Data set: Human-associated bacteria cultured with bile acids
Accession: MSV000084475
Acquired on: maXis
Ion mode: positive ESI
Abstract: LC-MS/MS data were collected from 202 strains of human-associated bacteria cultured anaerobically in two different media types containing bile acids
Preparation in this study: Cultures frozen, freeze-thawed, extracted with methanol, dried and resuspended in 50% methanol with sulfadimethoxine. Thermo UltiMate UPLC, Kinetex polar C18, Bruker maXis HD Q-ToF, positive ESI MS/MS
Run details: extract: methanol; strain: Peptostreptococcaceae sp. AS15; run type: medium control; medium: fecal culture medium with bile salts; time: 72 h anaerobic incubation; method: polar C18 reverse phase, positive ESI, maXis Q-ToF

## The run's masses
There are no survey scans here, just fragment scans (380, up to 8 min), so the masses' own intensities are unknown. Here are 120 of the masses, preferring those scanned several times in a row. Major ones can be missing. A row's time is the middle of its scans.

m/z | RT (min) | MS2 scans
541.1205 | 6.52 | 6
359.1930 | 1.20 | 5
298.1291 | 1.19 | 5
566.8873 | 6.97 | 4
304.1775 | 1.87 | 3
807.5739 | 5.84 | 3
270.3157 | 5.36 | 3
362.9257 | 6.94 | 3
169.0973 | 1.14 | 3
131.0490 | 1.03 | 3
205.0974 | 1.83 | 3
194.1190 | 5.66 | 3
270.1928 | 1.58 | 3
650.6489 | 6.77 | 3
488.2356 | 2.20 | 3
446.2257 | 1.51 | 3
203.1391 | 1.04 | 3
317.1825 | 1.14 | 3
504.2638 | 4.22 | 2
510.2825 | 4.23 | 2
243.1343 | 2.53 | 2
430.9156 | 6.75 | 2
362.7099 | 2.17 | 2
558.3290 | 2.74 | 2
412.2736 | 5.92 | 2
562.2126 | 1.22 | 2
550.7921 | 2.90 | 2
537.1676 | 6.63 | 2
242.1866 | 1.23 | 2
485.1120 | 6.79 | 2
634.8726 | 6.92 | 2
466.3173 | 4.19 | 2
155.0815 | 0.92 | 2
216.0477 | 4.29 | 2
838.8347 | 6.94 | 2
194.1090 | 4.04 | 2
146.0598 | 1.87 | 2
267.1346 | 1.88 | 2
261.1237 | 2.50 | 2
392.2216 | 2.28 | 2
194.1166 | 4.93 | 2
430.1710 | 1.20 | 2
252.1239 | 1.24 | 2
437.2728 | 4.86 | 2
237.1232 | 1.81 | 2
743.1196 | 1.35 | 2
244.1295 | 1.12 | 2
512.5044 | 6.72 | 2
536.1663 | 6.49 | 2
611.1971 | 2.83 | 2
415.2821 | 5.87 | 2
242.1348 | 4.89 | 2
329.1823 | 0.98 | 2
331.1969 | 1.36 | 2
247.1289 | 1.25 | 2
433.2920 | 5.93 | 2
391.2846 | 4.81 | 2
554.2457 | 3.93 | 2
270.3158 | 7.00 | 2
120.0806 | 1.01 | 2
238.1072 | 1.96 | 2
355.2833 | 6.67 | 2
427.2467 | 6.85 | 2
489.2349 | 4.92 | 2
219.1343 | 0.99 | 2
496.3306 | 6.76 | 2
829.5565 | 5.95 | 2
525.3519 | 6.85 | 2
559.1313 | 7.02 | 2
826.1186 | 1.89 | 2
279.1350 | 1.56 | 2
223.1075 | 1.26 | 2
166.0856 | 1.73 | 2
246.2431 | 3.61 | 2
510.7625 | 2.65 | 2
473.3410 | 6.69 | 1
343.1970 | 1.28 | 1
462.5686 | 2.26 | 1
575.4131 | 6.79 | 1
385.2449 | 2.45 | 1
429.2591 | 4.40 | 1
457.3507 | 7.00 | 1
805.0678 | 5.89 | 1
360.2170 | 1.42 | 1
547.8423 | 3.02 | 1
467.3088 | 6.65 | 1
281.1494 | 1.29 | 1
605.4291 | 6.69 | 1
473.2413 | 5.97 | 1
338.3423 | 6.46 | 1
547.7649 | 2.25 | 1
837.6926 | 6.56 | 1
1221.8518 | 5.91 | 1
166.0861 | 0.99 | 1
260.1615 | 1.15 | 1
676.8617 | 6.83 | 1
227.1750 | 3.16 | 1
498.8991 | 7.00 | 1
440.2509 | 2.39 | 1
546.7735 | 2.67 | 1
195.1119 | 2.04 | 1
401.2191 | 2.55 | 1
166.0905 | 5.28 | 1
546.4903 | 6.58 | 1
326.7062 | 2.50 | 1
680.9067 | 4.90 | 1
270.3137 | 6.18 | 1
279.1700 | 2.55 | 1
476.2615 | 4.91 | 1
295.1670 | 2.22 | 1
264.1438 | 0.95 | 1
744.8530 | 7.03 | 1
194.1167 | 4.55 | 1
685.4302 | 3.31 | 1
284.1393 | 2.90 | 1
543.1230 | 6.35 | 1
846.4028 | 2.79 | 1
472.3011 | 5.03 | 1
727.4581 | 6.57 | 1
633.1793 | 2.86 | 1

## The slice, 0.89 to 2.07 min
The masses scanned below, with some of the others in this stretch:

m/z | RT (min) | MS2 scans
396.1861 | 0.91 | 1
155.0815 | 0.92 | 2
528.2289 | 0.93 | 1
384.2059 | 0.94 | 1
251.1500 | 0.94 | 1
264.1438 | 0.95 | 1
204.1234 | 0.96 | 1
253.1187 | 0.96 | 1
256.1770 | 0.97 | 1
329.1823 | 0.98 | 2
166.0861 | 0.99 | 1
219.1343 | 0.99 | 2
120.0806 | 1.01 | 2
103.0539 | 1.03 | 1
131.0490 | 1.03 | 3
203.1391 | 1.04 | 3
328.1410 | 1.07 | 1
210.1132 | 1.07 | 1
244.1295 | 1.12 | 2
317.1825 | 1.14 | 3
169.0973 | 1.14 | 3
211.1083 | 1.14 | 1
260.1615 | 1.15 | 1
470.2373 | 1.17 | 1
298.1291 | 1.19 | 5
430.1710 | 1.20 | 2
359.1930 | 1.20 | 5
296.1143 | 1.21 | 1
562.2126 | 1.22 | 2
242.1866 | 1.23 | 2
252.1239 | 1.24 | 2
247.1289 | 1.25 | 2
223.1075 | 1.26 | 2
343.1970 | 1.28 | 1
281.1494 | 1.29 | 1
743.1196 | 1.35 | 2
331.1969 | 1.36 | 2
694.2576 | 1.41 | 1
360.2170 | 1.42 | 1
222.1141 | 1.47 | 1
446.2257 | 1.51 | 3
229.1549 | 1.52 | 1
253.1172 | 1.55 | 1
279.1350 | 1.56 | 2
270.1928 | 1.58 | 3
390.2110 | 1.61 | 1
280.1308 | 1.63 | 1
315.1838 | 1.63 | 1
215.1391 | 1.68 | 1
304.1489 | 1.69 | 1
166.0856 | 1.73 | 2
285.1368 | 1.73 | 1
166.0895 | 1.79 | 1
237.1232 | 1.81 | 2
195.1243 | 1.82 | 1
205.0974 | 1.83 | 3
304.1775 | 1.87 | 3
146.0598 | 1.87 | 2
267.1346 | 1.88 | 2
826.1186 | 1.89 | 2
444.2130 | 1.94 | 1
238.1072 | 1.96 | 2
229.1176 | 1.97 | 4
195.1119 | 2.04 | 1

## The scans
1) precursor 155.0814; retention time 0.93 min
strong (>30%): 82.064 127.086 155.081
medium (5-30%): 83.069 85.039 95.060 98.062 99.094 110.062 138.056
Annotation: The ion is C7H11N2O2+. A better scan would help confirm this.

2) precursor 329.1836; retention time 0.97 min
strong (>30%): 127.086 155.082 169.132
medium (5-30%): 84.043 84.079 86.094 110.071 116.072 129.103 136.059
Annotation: Tentative composition C14H25N4O5+. A better scan would help confirm this.
Fragment ions:
- m/z 155.082 C7H11N2O2+
- m/z 129.103 C6H13N2O+
- m/z 127.086 C6H11N2O+
- m/z 116.072 C5H10NO2+
- m/z 110.071 C5H8N3+

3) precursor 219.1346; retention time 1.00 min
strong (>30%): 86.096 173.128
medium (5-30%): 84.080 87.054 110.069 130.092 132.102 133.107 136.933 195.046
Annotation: Ion C9H19N2O4+, likely [M+H]+ of C9H18N2O4; structure open. Class: Carboxylic acids and derivatives.
Ranked candidates for C9H18N2O4 [M+H]+:
- Serylleucine, CC(C)CC(NC(=O)C(N)CO)C(=O)O (0.14)
- CC(C)CC(NC(=O)C(O)CN)C(=O)O (0.06)
- Ser-Ile, CCC(C)C(NC(=O)C(N)CO)C(=O)O (0.05)
- something else (0.75)
Fragment ions:
- m/z 173.128 C8H17N2O2+ loss of CH2O2
- m/z 132.102 C6H14NO2+ loss of C3H5NO2
- m/z 86.096 C5H12N+
- m/z 84.080 C5H10N+

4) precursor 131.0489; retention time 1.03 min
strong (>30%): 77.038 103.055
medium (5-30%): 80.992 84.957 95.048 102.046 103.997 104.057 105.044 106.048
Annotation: The ion is C9H7O+. A better scan would help confirm this.
Fragment ions:
- m/z 103.055 C8H7+ loss of CO
- m/z 102.046 C8H6+•
- m/z 77.038 C6H5+ loss of C3H2O

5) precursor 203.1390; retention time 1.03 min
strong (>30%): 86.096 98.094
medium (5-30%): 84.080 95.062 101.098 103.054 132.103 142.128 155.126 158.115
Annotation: Ion C9H19N2O3+, likely [M+H]+ of C9H18N2O3; structure open. Class: Carboxylic acids and derivatives.
Fragment ions:
- m/z 103.054 C8H7+
- m/z 86.096 C5H12N+
- m/z 84.080 C5H10N+

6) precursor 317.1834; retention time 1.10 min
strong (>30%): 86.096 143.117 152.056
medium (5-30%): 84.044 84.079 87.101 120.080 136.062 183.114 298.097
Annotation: Tentative composition C13H25N4O5+. A better scan would help confirm this.
Ranked candidates for C13H24N4O5 [M+H]+:
- Gly-Leu-Gln, CC(C)CC(NC(=O)CN)C(=O)NC(CCC(N)=O)C(=O)O (0.11)
- Gly-Ile-Gln, CCC(C)C(NC(=O)CN)C(=O)NC(CCC(N)=O)C(=O)O (0.08)
- something else (0.81)
Fragment ions:
- m/z 183.114 C9H15N2O2+
- m/z 152.056 C4H10NO5+
- m/z 120.080 C8H10N+
- m/z 86.096 C5H12N+
- m/z 84.044 C4H6NO+

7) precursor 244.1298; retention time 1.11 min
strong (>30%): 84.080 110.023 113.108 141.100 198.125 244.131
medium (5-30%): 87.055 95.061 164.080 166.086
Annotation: Neutral losses: CH2O2 to 198.125. Fragments with one fitting formula: 113.108 C6H13N2+, 110.023 C5H4NO2+, 95.061 C5H7N2+, 87.055 C3H7N2O+.

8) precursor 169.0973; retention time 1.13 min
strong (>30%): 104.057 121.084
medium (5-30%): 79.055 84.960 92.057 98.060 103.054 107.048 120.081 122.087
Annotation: Tentative composition C8H13N2O2+. Some main peaks are unassigned, so the spectrum may be mixed.

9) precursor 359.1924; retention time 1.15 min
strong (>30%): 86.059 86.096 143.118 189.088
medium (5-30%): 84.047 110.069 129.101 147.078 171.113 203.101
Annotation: Ion C15H27N4O6+, likely [M+H]+ of C15H26N4O6; structure open. A better scan would help confirm this.
Ranked candidates for C15H26N4O6 [M+H]+:
- CC(C)CC(NC(=O)CN)C(=O)N1CC(O)CC1C(=O)NCC(=O)O (in silico) (0.08)
- CCC(C)C(NC(=O)CN)C(=O)N1CC(O)CC1C(=O)NCC(=O)O (in silico) (0.03)
- something else (0.89)
Fragment ions:
- m/z 189.088 C7H13N2O4+
- m/z 171.113 C8H15N2O2+
- m/z 147.078 C8H9N3+•
- m/z 143.118 C7H15N2O+
- m/z 86.096 C5H12N+

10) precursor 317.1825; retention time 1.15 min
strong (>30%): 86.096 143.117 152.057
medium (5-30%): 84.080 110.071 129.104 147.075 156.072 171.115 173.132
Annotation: Tentative composition C13H25N4O5+.

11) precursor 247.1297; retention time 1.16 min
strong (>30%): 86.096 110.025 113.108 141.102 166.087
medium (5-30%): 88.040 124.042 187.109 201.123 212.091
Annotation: Ion C10H19N2O5+, likely [M+H]+ of C10H18N2O5; structure open. Class: Carboxylic acids and derivatives.
Ranked candidates for C10H18N2O5 [M+H]+:
- aspartylleucine, CC(C)CC(NC(=O)C(N)CC(=O)O)C(=O)O (0.20)
- Asp-Ile, CCC(C)C(NC(=O)C(N)CC(=O)O)C(=O)O (0.16)
- 2-[(2-amino-3-carboxypropanoyl)amino]hexanoic acid, CCCCC(NC(=O)C(N)CC(=O)O)C(=O)O (0.05)
- something else (0.59)
Fragment ions:
- m/z 212.091 C10H14NO4+ loss of H2O + NH3
- m/z 201.123 C9H17N2O3+ loss of CH2O2
- m/z 166.087 C9H12NO2+
- m/z 141.102 C7H13N2O+
- m/z 113.108 C6H13N2+
- m/z 88.040 C3H6NO2+
- m/z 86.096 C5H12N+

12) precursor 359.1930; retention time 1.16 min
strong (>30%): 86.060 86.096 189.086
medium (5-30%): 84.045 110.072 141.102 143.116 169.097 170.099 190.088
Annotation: Ion C15H27N4O6+, likely [M+H]+ of C15H26N4O6; structure open. Class: Carboxylic acids and derivatives. A better scan would help confirm this.
Ranked candidates for C15H26N4O6 [M+H]+:
- CC(C)CC(NC(=O)CN)C(=O)N1CC(O)CC1C(=O)NCC(=O)O (in silico) (0.09)
- CCC(C)C(NC(=O)CN)C(=O)N1CC(O)CC1C(=O)NCC(=O)O (in silico) (0.04)
- something else (0.87)
Fragment ions:
- m/z 189.086 C7H13N2O4+
- m/z 169.097 C8H13N2O2+
- m/z 141.102 C7H13N2O+
- m/z 110.072 C5H8N3+
- m/z 86.096 C5H12N+
- m/z 86.060 C4H8NO+
- m/z 84.045 C4H6NO+

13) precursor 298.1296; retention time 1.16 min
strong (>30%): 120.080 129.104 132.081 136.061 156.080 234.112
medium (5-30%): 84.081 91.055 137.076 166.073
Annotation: Ion C14H20NO6+, likely [M+H]+ of C14H19NO6; structure open. A better scan would help confirm this.
Ranked candidates for C14H19NO6 [M+H]+:
- O=C(O)C(Cc1ccccc1)NCC(=O)C(O)C(O)CO (0.14)
- O=C(O)C(Cc1ccccc1)NCC1(O)OCC(O)C1O (0.11)
- something else (0.75)
Fragment ions:
- m/z 234.112 C13H16NO3+ loss of CH2O2 + H2O
- m/z 156.080 C11H10N+
- m/z 136.061 C4H10NO4+
- m/z 132.081 C9H10N+
- m/z 120.080 C8H10N+
- m/z 91.055 C7H7+
- m/z 84.081 C5H10N+

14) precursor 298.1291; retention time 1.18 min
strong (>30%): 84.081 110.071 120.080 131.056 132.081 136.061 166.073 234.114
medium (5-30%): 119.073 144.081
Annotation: The ion is C14H20NO6+. A better scan would help confirm this.

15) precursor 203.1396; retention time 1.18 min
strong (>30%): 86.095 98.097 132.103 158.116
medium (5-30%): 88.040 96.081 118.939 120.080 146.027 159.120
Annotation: Ion C9H19N2O3+, likely [M+H]+ of C9H18N2O3; structure open.

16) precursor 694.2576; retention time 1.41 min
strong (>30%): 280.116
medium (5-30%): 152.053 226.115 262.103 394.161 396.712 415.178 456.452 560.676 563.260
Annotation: Tentative composition C29H44NO18+. A better scan would help confirm this.

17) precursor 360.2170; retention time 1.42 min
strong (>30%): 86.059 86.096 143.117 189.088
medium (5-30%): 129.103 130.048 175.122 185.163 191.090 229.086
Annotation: Tentative composition C21H30NO4+. A better scan would help confirm this. Some main peaks are unassigned, so the spectrum may be mixed.

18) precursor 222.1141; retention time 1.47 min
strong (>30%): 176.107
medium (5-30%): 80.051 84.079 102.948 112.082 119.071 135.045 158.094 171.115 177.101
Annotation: Ion C12H16NO3+, likely [M+H]+ of C12H15NO3; structure open. A better scan would help confirm this.
Fragment ions:
- m/z 176.107 C11H14NO+ loss of CH2O2
- m/z 119.071 C5H11O3+

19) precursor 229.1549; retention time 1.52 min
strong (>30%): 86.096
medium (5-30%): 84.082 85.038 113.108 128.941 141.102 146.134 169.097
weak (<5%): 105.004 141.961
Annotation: Ion C11H21N2O3+, likely [M+H]+ of C11H20N2O3; structure open. Class: Carboxylic acids and derivatives.
Fragment ions:
- m/z 169.097 C8H13N2O2+ loss of C3H8O
- m/z 141.102 C7H13N2O+ loss of C4H8O2
- m/z 86.096 C5H12N+

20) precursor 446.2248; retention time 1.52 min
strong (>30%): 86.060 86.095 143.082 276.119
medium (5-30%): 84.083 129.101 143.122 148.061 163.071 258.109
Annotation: Ion C18H32N5O8+, likely [M+H]+ of C18H31N5O8; structure open. A better scan would help confirm this.
Fragment ions:
- m/z 276.119 C10H18N3O6+
- m/z 258.109 C10H16N3O5+
- m/z 163.071 C5H11N2O4+
- m/z 143.082 C6H11N2O2+
- m/z 86.060 C4H8NO+

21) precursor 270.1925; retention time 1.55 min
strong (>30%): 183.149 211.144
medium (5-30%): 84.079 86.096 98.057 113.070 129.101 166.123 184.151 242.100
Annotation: Tentative composition C12H24N5O2+.
Ranked candidates for C12H23N5O2 [M+H]+:
- cyclo(L-Leu-Arg), CC(C)CC1NC(=O)C(CCCNC(=N)N)NC1=O (0.39)
- something else (0.61)
Fragment ions:
- m/z 211.144 C11H19N2O2+ loss of CH5N3
- m/z 183.149 C10H19N2O+ loss of C2H5N3O
- m/z 166.123 C10H16NO+
- m/z 86.096 C5H12N+

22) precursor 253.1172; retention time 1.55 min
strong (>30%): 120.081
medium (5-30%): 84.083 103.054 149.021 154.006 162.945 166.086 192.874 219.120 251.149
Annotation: Ion C12H17N2O4+, likely [M+H]+ of C12H16N2O4; structure open. A better scan would help confirm this.
Fragment ions:
- m/z 166.086 C9H12NO2+ loss of C3H5NO2
- m/z 120.081 C8H10N+
- m/z 103.054 C8H7+

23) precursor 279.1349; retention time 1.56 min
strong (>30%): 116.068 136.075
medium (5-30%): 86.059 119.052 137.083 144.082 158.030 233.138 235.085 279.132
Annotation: Tentative composition C14H19N2O4+. Class: Carboxylic acids and derivatives.
Fragment ions:
- m/z 279.132 C14H19N2O4+ (precursor)
- m/z 137.083 C8H11NO+•
- m/z 136.075 C8H10NO+
- m/z 86.059 C4H8NO+

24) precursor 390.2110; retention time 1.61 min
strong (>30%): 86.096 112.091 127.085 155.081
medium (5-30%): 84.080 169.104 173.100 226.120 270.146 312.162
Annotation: Fragments with one fitting formula: 86.096 C5H12N+, 84.080 C5H10N+.

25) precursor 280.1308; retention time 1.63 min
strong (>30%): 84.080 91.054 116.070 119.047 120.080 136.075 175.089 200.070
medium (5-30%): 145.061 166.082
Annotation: Tentative composition C13H18N3O4+. A better scan would help confirm this.
Ranked candidates for C13H17N3O4 [M+H]+:
- asparaginyl-phenylalanine, NC(=O)CC(N)C(=O)NC(Cc1ccccc1)C(=O)O (0.15)
- NC(=O)C(Cc1ccccc1)NC(=O)C(N)CC(=O)O (0.05)
- something else (0.80)
Fragment ions:
- m/z 200.070 C12H10NO2+
- m/z 166.082 C4H12N3O4+
- m/z 145.061 C5H9N2O3+
- m/z 136.075 C8H10NO+
- m/z 120.080 C8H10N+
- m/z 119.047 C6H5N3+•
- m/z 116.070 C5H10NO2+
- m/z 91.054 C7H7+
- m/z 84.080 C5H10N+

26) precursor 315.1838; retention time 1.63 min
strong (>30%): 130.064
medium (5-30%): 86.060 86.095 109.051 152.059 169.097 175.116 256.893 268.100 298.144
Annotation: Tentative composition C17H23N4O2+. A better scan would help confirm this.
Fragment ions:
- m/z 169.097 C8H13N2O2+
- m/z 152.059 C7H8N2O2+•
- m/z 130.064 C9H8N+
- m/z 109.051 C4H5N4+
- m/z 86.060 C4H8NO+

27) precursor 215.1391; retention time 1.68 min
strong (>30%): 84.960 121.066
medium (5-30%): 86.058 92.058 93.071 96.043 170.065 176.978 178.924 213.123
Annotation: Tentative composition C10H19N2O3+. A better scan would help confirm this. Some main peaks are unassigned, so the spectrum may be mixed.

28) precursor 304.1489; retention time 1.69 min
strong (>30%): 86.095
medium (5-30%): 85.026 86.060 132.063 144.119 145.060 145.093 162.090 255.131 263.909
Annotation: Tentative composition C12H22N3O6+. A better scan would help confirm this.

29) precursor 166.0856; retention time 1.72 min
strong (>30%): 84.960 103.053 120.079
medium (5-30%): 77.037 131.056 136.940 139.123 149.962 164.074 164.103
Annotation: Tentative composition C9H12NO2+. A better scan would help confirm this. Some main peaks are unassigned, so the spectrum may be mixed.

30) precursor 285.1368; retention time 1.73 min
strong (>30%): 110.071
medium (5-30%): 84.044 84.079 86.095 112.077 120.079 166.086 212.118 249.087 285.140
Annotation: Fragments with one fitting formula: 110.071 C5H8N3+, 84.044 C4H6NO+.

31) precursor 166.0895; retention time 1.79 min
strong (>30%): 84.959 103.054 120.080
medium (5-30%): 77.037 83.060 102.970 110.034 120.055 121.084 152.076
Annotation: Unassigned.

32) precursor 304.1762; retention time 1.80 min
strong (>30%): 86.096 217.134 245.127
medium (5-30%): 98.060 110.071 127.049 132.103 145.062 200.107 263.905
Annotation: Likely N=C(N)NCCCC1NC(=O)C(Cc2ccccc2)NC1=O or a close isomer (C15H21N5O2, [M+H]+). Class: Carboxylic acids and derivatives.
Fragment ions:
- m/z 245.127 C12H15N5O+•
- m/z 217.134 C13H17N2O+ loss of C2H5N3O
- m/z 200.107 C13H14NO+
- m/z 132.103 C6H14NO2+
- m/z 127.049 C5H7N2O2+
- m/z 110.071 C5H8N3+
- m/z 98.060 C5H8NO+
- m/z 86.096 C5H12N+

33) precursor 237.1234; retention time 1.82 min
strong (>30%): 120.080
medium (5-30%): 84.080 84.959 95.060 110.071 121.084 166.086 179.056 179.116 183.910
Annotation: Ion C12H17N2O3+, likely [M+H]+ of C12H16N2O3; structure open. Class: Carboxylic acids and derivatives.
Ranked candidates for C12H16N2O3 [M+H]+:
- beta-Ala-Phe, NCCC(=O)NC(Cc1ccccc1)C(=O)O (0.15)
- Ala-phe, CC(N)C(=O)NC(Cc1ccccc1)C(=O)O (0.14)
- something else (0.71)
Fragment ions:
- m/z 166.086 C9H12NO2+ loss of C3H5NO
- m/z 120.080 C8H10N+
- m/z 95.060 C5H7N2+
- m/z 84.080 C5H10N+

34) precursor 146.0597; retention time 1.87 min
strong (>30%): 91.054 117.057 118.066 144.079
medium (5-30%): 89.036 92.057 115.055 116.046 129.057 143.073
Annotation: The ion is C9H8NO+. A better scan would help confirm this.

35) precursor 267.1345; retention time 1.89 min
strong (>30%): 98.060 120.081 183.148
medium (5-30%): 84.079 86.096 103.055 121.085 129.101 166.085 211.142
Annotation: Tentative composition C13H19N2O4+.

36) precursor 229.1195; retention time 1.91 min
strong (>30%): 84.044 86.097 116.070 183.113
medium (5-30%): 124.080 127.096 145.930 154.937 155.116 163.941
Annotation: The ion is C10H17N2O4+. A better scan would help confirm this.
Fragment ions:
- m/z 183.113 C9H15N2O2+ loss of CH2O2
- m/z 116.070 C5H10NO2+
- m/z 86.097 C5H12N+
- m/z 84.044 C4H6NO+

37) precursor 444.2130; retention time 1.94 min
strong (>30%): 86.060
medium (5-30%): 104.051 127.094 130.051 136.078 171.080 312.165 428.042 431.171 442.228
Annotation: Tentative composition C23H30N3O6+.

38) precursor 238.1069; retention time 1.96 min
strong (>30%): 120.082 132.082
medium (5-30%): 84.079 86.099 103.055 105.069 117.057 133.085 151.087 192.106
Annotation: Tentatively 2-[(2-methoxyacetyl)amino]-3-phenylpropanoic acid, COCC(=O)NC(Cc1ccccc1)C(=O)O or a related isomer (C12H15NO4, [M+H]+). A better scan would help confirm this.
Ranked candidates for C12H15NO4 [M+H]+:
- 2-[(2-methoxyacetyl)amino]-3-phenylpropanoic acid, COCC(=O)NC(Cc1ccccc1)C(=O)O (0.30)
- N-lactoyl-phenylalanine, CC(O)C(=O)NC(Cc1ccccc1)C(=O)O (0.04)
- something else (0.66)
Fragment ions:
- m/z 132.082 C9H10N+
- m/z 103.055 C8H7+

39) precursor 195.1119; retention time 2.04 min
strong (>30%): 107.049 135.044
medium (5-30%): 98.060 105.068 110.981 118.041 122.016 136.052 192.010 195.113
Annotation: The ion is C10H15N2O2+. A better scan would help confirm this.
Ranked candidates for C10H14N2O2 [M+H]+:
- O=C1C2CCCN2C(=O)C2CCCN12 (0.42)
- C=CCC1NC(=O)C2CCCN2C1=O (0.04)
- 3,6-bis(prop-2-enyl)piperazine-2,5-dione, C=CCC1NC(=O)C(CC=C)NC1=O (0.03)
- something else (0.51)
Fragment ions:
- m/z 195.113 C10H15N2O2+ (precursor)
- m/z 136.052 C8H8O2+•
- m/z 135.044 C8H7O2+ loss of C2H8N2
- m/z 107.049 C7H7O+ loss of C3H8N2O
- m/z 98.060 C5H8NO+ loss of C5H7NO

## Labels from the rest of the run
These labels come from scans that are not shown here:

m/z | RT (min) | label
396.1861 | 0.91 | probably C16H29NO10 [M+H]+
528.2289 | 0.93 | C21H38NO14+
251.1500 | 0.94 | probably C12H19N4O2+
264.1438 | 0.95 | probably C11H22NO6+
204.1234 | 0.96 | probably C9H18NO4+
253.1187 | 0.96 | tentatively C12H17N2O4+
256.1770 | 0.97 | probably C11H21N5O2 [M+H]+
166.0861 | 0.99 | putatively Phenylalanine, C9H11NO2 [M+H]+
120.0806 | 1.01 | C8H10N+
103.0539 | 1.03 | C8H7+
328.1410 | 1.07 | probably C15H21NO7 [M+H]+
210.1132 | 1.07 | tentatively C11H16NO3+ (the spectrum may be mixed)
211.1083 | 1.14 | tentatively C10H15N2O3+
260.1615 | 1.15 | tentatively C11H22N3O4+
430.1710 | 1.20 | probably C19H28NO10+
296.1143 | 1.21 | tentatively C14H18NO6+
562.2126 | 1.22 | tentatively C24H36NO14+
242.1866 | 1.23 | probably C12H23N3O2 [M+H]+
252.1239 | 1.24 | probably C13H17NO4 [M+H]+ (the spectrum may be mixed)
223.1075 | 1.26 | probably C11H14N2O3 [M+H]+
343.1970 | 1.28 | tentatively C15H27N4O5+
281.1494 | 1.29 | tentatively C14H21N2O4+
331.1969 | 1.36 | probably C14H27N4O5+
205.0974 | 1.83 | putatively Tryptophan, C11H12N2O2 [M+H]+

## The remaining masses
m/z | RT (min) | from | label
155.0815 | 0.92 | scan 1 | probably C7H11N2O2+
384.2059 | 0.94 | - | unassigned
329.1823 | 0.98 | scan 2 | tentatively C14H25N4O5+
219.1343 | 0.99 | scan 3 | probably C9H18N2O4 [M+H]+
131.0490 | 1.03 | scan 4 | probably C9H7O+
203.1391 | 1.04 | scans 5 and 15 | probably C9H18N2O3 [M+H]+
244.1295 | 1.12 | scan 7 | unassigned
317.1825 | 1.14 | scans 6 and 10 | tentatively C13H25N4O5+
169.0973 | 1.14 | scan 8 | tentatively C8H13N2O2+ (the spectrum may be mixed)
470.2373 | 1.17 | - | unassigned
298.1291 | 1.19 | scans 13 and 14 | probably C14H19NO6 [M+H]+
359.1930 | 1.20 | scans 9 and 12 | probably C15H26N4O6 [M+H]+
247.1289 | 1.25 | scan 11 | probably C10H18N2O5 [M+H]+
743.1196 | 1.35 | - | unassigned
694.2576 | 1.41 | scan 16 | tentatively C29H44NO18+
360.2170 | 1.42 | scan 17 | tentatively C21H30NO4+ (the spectrum may be mixed)
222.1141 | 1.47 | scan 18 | probably C12H15NO3 [M+H]+
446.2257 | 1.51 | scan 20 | probably C18H31N5O8 [M+H]+
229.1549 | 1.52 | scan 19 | probably C11H20N2O3 [M+H]+
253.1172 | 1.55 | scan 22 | probably C12H16N2O4 [M+H]+
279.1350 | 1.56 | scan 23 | tentatively C14H19N2O4+
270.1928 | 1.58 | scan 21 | tentatively C12H24N5O2+
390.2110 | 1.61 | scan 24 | unassigned
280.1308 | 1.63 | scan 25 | tentatively C13H18N3O4+
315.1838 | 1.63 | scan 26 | tentatively C17H23N4O2+
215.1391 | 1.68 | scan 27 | tentatively C10H19N2O3+ (the spectrum may be mixed)
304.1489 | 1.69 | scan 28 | tentatively C12H22N3O6+
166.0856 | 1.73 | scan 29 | tentatively C9H12NO2+ (the spectrum may be mixed)
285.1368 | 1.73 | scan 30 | unassigned
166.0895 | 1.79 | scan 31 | unassigned
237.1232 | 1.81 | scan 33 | probably C12H16N2O3 [M+H]+
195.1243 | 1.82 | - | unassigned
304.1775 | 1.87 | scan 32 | likely N=C(N)NCCCC1NC(=O)C(Cc2ccccc2)NC1=O or an isomer, C15H21N5O2 [M+H]+
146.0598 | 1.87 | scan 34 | probably C9H8NO+
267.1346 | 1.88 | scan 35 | tentatively C13H19N2O4+
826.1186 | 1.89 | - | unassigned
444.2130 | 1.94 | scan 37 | tentatively C23H30N3O6+
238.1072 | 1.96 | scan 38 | tentatively 2-[(2-methoxyacetyl)amino]-3-phenylpropanoic acid or an isomer, C12H15NO4 [M+H]+
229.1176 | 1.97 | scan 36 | probably C10H17N2O4+
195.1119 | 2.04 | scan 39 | probably C10H15N2O2+